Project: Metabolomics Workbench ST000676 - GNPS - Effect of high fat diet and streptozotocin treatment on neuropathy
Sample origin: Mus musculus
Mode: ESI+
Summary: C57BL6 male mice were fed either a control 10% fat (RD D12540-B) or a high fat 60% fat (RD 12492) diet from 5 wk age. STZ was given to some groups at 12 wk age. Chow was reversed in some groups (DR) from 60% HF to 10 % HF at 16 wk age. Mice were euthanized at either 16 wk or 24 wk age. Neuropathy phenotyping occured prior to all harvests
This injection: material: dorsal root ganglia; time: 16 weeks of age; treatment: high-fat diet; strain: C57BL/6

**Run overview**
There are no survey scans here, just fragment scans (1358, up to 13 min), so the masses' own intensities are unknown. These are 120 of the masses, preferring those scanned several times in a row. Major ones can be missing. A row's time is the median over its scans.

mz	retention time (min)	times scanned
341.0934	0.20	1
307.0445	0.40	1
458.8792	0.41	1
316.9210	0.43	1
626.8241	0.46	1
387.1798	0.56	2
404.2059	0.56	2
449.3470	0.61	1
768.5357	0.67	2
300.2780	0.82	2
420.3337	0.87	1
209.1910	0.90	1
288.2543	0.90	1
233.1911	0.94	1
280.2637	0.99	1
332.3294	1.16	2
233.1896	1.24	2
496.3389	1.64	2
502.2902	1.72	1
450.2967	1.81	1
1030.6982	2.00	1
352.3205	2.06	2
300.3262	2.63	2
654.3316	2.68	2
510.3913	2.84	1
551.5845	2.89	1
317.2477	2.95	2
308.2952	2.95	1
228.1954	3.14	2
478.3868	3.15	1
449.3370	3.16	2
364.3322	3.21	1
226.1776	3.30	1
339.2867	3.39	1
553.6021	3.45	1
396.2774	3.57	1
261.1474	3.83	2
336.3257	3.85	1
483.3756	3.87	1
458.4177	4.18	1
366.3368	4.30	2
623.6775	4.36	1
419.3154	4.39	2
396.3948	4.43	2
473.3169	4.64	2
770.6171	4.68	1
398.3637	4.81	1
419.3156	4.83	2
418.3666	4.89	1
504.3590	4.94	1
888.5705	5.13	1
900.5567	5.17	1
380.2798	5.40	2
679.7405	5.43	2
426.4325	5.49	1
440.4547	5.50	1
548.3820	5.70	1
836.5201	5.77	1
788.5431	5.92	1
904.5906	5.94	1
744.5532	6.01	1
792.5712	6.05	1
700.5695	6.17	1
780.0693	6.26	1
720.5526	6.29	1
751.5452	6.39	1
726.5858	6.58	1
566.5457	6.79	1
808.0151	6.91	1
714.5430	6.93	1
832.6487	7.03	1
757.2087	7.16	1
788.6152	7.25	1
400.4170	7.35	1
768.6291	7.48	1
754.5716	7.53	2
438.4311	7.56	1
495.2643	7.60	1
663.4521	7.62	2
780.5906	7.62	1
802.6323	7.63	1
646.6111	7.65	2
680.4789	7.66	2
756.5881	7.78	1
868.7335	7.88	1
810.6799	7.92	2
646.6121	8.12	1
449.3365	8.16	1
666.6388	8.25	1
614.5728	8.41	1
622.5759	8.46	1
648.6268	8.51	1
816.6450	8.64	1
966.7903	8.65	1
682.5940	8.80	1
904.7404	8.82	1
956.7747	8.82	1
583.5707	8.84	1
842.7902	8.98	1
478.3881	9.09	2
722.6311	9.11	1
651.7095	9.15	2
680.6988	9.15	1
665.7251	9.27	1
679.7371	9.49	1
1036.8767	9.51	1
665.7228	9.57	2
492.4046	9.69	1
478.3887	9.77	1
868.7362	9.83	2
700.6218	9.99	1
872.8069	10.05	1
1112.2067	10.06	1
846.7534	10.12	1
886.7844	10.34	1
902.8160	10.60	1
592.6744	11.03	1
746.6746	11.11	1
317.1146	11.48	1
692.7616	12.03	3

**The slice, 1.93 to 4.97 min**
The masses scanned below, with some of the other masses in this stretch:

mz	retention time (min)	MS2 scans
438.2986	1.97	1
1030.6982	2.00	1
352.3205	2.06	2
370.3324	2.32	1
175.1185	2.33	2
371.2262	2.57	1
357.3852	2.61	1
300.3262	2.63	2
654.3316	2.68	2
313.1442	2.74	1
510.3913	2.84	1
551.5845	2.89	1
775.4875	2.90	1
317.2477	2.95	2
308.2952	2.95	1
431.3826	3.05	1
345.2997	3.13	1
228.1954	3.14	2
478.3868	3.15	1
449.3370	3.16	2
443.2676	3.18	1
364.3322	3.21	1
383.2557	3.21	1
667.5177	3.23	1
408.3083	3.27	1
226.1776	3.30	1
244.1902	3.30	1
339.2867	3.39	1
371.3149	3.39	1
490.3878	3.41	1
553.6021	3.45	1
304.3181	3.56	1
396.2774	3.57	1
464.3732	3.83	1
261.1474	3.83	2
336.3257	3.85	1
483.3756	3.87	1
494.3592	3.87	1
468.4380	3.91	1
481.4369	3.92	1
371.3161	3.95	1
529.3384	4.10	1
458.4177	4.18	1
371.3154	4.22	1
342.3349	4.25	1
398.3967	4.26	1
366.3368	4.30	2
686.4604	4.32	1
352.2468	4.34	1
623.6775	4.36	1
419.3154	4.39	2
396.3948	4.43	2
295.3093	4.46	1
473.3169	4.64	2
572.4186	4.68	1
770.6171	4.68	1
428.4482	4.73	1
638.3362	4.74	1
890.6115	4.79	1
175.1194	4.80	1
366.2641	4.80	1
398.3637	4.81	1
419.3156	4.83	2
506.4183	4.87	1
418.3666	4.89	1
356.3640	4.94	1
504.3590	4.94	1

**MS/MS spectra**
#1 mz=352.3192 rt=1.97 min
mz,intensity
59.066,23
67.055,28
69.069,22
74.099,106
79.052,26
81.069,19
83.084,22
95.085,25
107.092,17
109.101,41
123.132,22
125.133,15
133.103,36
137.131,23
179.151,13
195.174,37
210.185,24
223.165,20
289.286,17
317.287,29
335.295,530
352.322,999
The ion is C22H42NO2+.
Peak formulas, by exact mass: 352.322 = precursor | 335.295 = C22H39O2+ loss of NH3 | 210.185 = C13H24NO+ loss of C9H18O | 195.174 = C13H23O+ loss of C9H19NO | 137.131 = C10H17+ | 109.101 = C8H13+ | 95.085 = C7H11+ | 69.069 = C5H9+ | 67.055 = C5H7+

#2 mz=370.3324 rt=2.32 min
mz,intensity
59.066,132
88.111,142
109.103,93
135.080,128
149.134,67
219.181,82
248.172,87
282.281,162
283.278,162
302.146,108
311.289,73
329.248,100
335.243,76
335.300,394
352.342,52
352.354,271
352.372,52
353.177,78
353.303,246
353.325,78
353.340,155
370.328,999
Low-mass fragments fit 88.111 C5H14N+.

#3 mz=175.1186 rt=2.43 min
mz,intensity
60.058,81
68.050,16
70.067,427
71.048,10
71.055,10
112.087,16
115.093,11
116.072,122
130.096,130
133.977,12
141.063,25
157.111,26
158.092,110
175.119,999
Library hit: Arginine; C6H14N4O2; [M+H]+; N=C(N)NCCCC(N)C(=O)O. Belongs to Organic acids and derivatives > Carboxylic acids and derivatives.
Peak formulas, by exact mass: 175.119 = precursor | 158.092 = C6H12N3O2+ loss of NH3 | 130.096 = C5H12N3O+ loss of CH3NO | 112.087 = C5H10N3+ loss of CH5NO2 | 71.048 = C4H7O+ loss of C2H8N4O

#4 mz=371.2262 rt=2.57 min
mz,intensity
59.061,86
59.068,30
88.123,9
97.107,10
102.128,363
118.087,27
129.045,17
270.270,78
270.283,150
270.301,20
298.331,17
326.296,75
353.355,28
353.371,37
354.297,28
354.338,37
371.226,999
Low-mass fragments fit 118.087 C5H12NO2+, 102.128 C6H16N+, 59.061 C2H7N2+.

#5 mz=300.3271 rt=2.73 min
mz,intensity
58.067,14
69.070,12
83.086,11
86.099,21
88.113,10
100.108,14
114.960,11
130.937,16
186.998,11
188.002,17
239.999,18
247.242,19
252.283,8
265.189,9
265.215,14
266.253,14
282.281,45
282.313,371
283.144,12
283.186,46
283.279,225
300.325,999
C19H42NO+; most likely C19H41NO as [M+H]+. No structure assigned.
Possible structures for C19H41NO [M+H]+ (probability): CCCCCCCCCCCCCCCC(O)CN(C)C (in silico): 5% | 1-aminononadecan-2-ol, CCCCCCCCCCCCCCCCCC(O)CN: 4% | 18-(methylamino)octadecan-7-ol, CCCCCCC(O)CCCCCCCCCCCNC: 4% | other: 87%
Peak formulas, by exact mass: 300.325 = precursor | 282.313 = C19H40N+ loss of H2O

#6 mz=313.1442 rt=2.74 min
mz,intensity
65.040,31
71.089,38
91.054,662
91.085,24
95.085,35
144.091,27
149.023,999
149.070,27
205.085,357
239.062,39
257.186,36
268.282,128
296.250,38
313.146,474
Likely Benzyl butyl phthalate, CCCCOC(=O)c1ccccc1C(=O)OCc1ccccc1 or a close isomer (C19H20O4, [M+H]+). Class: Benzene and substituted derivatives.
Peak formulas, by exact mass: 313.146 = precursor | 205.085 = C12H13O3+ loss of C7H8O | 149.023 = C8H5O3+ loss of C11H16O | 91.054 = C7H7+

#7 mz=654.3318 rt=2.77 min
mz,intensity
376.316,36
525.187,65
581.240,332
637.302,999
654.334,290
[M+NH4]+ of C33H50O8P2; best candidate, uncertain: CC(C)(C)c1ccc(OP2(=O)OCC3(CO2)COP(=O)(Oc2ccc(C(C)(C)C)cc2C(C)(C)C)OC3)c(C(C)(C)C)c1.
Possible structures for C33H50O8P2 [M+NH4]+ (probability): CC(C)(C)c1ccc(OP2(=O)OCC3(CO2)COP(=O)(Oc2ccc(C(C)(C)C)cc2C(C)(C)C)OC3)c(C(C)(C)C)c1: 63% | other: 37%
Peak formulas, by exact mass: 654.334 = precursor | 637.302 = C33H51O8P2+ loss of NH3 | 581.240 = C29H43O8P2+ loss of C4H11N

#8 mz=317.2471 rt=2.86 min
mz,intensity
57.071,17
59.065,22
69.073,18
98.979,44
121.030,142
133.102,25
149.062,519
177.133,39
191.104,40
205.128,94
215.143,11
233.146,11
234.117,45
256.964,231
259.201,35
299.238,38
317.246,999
Ion formula probably C21H33O2+. A better scan would help confirm this.

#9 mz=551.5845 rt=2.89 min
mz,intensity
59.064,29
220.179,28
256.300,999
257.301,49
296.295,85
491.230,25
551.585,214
Ranked ion formulas (unconfirmed): C36H75N2O+ 0.20.

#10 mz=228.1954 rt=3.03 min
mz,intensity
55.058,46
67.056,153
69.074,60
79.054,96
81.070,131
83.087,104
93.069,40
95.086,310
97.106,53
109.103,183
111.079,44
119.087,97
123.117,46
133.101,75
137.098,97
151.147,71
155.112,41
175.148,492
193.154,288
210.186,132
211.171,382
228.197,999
Tentatively 13-aminotridec-8-enoic acid, NCCCCC=CCCCCCCC(=O)O or a related isomer (C13H25NO2, [M+H]+).

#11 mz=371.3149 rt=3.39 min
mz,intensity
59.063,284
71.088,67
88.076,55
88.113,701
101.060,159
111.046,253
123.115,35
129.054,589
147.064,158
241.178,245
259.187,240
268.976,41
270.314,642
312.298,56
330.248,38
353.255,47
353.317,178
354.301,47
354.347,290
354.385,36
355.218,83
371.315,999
C22H43O4+; most likely C22H42O4 as [M+H]+. No structure assigned.

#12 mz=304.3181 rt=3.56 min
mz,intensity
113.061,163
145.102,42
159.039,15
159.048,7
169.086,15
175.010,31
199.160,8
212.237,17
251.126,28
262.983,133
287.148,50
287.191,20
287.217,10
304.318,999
No annotation.

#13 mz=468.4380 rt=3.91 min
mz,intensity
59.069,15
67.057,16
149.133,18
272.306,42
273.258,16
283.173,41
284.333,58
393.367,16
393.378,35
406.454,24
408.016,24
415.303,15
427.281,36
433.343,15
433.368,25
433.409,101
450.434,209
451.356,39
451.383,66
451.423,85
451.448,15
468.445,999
Low-mass fragments fit 149.133 C11H17+.

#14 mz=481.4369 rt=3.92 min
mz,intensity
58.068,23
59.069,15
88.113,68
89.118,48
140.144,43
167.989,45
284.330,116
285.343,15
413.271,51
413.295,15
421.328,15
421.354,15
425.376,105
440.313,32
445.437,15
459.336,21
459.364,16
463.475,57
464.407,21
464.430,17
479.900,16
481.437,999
Ranked ion formulas (unconfirmed): C29H57N2O3+ 0.85. If right, neutral C29H56N2O3, [M+H]+. Under C29H57N2O3+: fragment formulas: 464.407 C29H54NO3+, 425.376 C25H49N2O3+, 284.330 C19H42N+, 140.144 C9H18N+, 88.113 C5H14N+. Precursor loses C4H8 to 425.376.

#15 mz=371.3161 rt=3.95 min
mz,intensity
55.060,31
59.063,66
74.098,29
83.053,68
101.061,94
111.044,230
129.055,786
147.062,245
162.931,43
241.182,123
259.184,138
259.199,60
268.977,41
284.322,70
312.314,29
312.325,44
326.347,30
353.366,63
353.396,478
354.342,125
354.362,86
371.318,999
The ion is C22H43O4+. A better scan would help confirm this.

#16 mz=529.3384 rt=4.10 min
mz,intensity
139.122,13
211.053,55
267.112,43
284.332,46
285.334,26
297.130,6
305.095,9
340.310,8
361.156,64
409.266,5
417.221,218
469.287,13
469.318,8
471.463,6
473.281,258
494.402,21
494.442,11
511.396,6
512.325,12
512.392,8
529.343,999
Ion formula probably C32H50O4P+.
Peak formulas, by exact mass: 529.343 = precursor | 473.281 = C28H42O4P+ loss of C4H8 | 469.287 = C29H42O3P+ loss of C3H8O | 417.221 = C24H34O4P+ loss of C8H16 | 361.156 = C20H26O4P+ loss of C12H24

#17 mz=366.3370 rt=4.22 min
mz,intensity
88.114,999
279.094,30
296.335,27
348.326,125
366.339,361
Ion formula probably C23H44NO2+. The call may need more than this one scan. Some main peaks are unassigned, so the spectrum may be mixed.

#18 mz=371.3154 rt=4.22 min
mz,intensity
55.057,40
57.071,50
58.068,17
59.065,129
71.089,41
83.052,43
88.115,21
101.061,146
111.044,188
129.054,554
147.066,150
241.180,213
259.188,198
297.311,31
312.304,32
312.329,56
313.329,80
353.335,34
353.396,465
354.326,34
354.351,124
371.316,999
The ion is C22H43O4+. A better scan would help confirm this.
Peak formulas, by exact mass: 371.316 = precursor | 259.188 = C14H27O4+ loss of C8H16 | 241.180 = C14H25O3+ loss of C8H18O | 129.054 = C6H9O3+ | 111.044 = C6H7O2+ | 101.061 = C5H9O2+

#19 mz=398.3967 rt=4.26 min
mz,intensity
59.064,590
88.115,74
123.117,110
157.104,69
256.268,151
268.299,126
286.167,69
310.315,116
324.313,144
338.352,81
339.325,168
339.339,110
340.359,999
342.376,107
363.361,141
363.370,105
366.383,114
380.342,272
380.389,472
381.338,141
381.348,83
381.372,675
Ion formula probably C25H52NO2+.
Peak formulas, by exact mass: 381.372 = C25H49O2+ loss of NH3 | 380.389 = C25H50NO+ loss of H2O | 363.361 = C25H47O+ loss of H2O + NH3 | 340.359 = C22H46NO+ loss of C3H6O | 339.325 = C22H43O2+ loss of C3H9N | 268.299 = C18H38N+ loss of C7H14O2 | 123.117 = C9H15+

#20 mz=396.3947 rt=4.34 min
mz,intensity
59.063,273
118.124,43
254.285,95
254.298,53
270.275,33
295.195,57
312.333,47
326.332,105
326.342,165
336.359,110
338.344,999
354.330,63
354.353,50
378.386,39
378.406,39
Ranked ion formulas (unconfirmed): C24H50N3O+ 0.37.

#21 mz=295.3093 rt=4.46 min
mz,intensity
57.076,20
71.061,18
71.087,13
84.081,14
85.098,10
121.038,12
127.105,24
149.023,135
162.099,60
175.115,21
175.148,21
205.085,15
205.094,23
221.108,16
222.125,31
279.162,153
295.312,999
Low-mass fragments fit 84.081 C5H10N+, 71.061 C3H7N2+.

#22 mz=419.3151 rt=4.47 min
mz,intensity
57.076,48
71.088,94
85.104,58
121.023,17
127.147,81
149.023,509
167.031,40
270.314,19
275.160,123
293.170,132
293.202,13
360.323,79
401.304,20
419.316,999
C26H43O4+; most likely C26H42O4 as [M+H]+. No structure assigned. A better scan would help confirm this.
Possible structures for C26H42O4 [M+H]+ (probability): bis(4,5-dimethylheptyl) benzene-1,2-dicarboxylate, CCC(C)C(C)CCCOC(=O)c1ccccc1C(=O)OCCCC(C)C(C)CC: 4% | bis(3,4,4-trimethylhexyl) benzene-1,2-dicarboxylate, CCC(C)(C)C(C)CCOC(=O)c1ccccc1C(=O)OCCC(C)C(C)(C)CC: 4% | Bis(3,5,5-trimethylhexyl) phthalate, CC(CCOC(=O)c1ccccc1C(=O)OCCC(C)CC(C)(C)C)CC(C)(C)C: 3% | other: 89%
Peak formulas, by exact mass: 419.316 = precursor | 149.023 = C8H5O3+ | 127.147 = C9H19+

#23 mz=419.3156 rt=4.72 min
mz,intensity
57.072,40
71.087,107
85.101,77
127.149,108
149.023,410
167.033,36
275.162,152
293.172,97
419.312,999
Likely Diisononyl phthalate, CC(C)CCCCCCOC(=O)c1ccccc1C(=O)OCCCCCCC(C)C or a close isomer (C26H42O4, [M+H]+). Class: Benzene and substituted derivatives.
Peak formulas, by exact mass: 419.312 = precursor | 167.033 = C8H7O4+ | 149.023 = C8H5O3+ | 127.149 = C9H19+ | 85.101 = C6H13+

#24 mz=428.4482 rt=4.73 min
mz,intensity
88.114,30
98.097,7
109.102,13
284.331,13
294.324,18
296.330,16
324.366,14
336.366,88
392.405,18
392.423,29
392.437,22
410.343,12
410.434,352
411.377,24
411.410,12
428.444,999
Ranked ion formulas (unconfirmed): C27H58NO2+ 0.60. If right, neutral C27H57NO2, [M+H]+. Under C27H58NO2+: fragments: 410.434 C27H56NO+, 392.423 C27H54N+, 296.330 C20H42N+.

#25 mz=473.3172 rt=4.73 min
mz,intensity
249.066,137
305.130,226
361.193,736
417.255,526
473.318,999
Ion formula probably C29H46O3P+. Class: Benzene and substituted derivatives.
Peak formulas, by exact mass: 473.318 = precursor | 417.255 = C25H38O3P+ loss of C4H8 | 361.193 = C21H30O3P+ loss of C8H16 | 305.130 = C17H22O3P+ loss of C12H24 | 249.066 = C13H14O3P+

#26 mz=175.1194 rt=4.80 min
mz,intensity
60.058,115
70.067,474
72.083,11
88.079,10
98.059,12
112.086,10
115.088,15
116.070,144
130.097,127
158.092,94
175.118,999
[M+H]+ of Arginine (C6H14N4O2); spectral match. N=C(N)NCCCC(N)C(=O)O Regioisomers cannot be ruled out by MS2. Belongs to Organic acids and derivatives / Carboxylic acids and derivatives.
Peak formulas, by exact mass: 175.118 = precursor | 158.092 = C6H12N3O2+ loss of NH3 | 130.097 = C5H12N3O+ loss of CH3NO | 116.070 = C5H10NO2+ from *CCCC(N)C(=O)O | 115.088 = C5H11N2O+ loss of CH4N2O | 112.086 = C5H10N3+ loss of CH5NO2

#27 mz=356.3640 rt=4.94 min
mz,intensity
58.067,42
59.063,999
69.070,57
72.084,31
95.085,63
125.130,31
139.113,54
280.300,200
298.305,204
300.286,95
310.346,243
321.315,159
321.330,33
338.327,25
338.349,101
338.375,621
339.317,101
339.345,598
Low-mass fragments fit 95.085 C7H11+, 69.070 C5H9+.

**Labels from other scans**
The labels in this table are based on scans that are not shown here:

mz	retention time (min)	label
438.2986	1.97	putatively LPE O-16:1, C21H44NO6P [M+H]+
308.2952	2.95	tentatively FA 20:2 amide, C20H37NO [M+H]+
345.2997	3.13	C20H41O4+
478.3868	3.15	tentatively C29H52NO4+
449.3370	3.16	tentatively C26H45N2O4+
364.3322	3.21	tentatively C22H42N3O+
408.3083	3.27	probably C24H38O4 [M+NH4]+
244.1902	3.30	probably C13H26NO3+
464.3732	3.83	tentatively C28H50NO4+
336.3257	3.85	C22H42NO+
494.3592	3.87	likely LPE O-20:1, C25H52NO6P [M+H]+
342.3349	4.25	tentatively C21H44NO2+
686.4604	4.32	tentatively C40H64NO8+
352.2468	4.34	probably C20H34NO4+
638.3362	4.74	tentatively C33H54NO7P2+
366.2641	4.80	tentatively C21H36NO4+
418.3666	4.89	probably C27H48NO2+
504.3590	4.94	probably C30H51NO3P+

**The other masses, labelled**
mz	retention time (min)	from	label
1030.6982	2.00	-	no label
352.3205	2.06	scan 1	C22H42NO2+
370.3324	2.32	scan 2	no label
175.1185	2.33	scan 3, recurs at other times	putatively Arginine, C6H14N4O2 [M+H]+ (perhaps background, or a peak's tail)
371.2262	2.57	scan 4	no label
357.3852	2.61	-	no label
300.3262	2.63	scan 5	probably C19H41NO [M+H]+
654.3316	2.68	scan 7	tentatively CC(C)(C)c1ccc(OP2(=O)OCC3(CO2)COP(=O)(Oc2ccc(C(C)(C)C)cc2C(C)(C)C)OC3)c(C(C)(C)C)c1, C33H50O8P2 [M+NH4]+, usually a lab contaminant
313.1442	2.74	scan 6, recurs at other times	likely Benzyl butyl phthalate or an isomer, C19H20O4 [M+H]+, usually a lab contaminant (perhaps background, or a peak's tail)
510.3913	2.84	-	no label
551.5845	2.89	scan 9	no label
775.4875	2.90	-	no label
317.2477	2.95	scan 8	tentatively C21H33O2+
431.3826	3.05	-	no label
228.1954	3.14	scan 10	tentatively 13-aminotridec-8-enoic acid or an isomer, C13H25NO2 [M+H]+
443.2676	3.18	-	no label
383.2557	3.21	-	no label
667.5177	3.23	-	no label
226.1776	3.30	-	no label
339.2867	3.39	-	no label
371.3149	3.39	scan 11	probably C22H42O4 [M+H]+
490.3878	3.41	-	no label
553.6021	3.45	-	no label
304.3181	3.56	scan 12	no label
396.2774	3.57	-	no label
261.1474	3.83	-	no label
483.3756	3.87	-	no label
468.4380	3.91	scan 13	no label
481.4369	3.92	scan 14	no label
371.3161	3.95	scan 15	probably C22H43O4+
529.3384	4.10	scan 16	tentatively C32H50O4P+
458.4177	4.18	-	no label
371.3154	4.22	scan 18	probably C22H43O4+
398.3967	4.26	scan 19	tentatively C25H52NO2+
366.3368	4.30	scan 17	tentatively C23H44NO2+ (the spectrum may be mixed)
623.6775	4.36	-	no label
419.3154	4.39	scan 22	probably C26H42O4 [M+H]+
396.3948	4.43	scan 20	no label
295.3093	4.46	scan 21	no label
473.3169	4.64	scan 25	tentatively C29H46O3P+
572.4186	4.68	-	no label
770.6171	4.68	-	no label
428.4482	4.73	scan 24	no label
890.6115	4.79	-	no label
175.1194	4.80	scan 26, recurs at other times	putatively Arginine, C6H14N4O2 [M+H]+ (perhaps background, or a peak's tail)
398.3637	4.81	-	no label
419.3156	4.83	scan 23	likely Diisononyl phthalate or an isomer, C26H42O4 [M+H]+, usually a lab contaminant
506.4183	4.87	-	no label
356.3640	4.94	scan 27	no label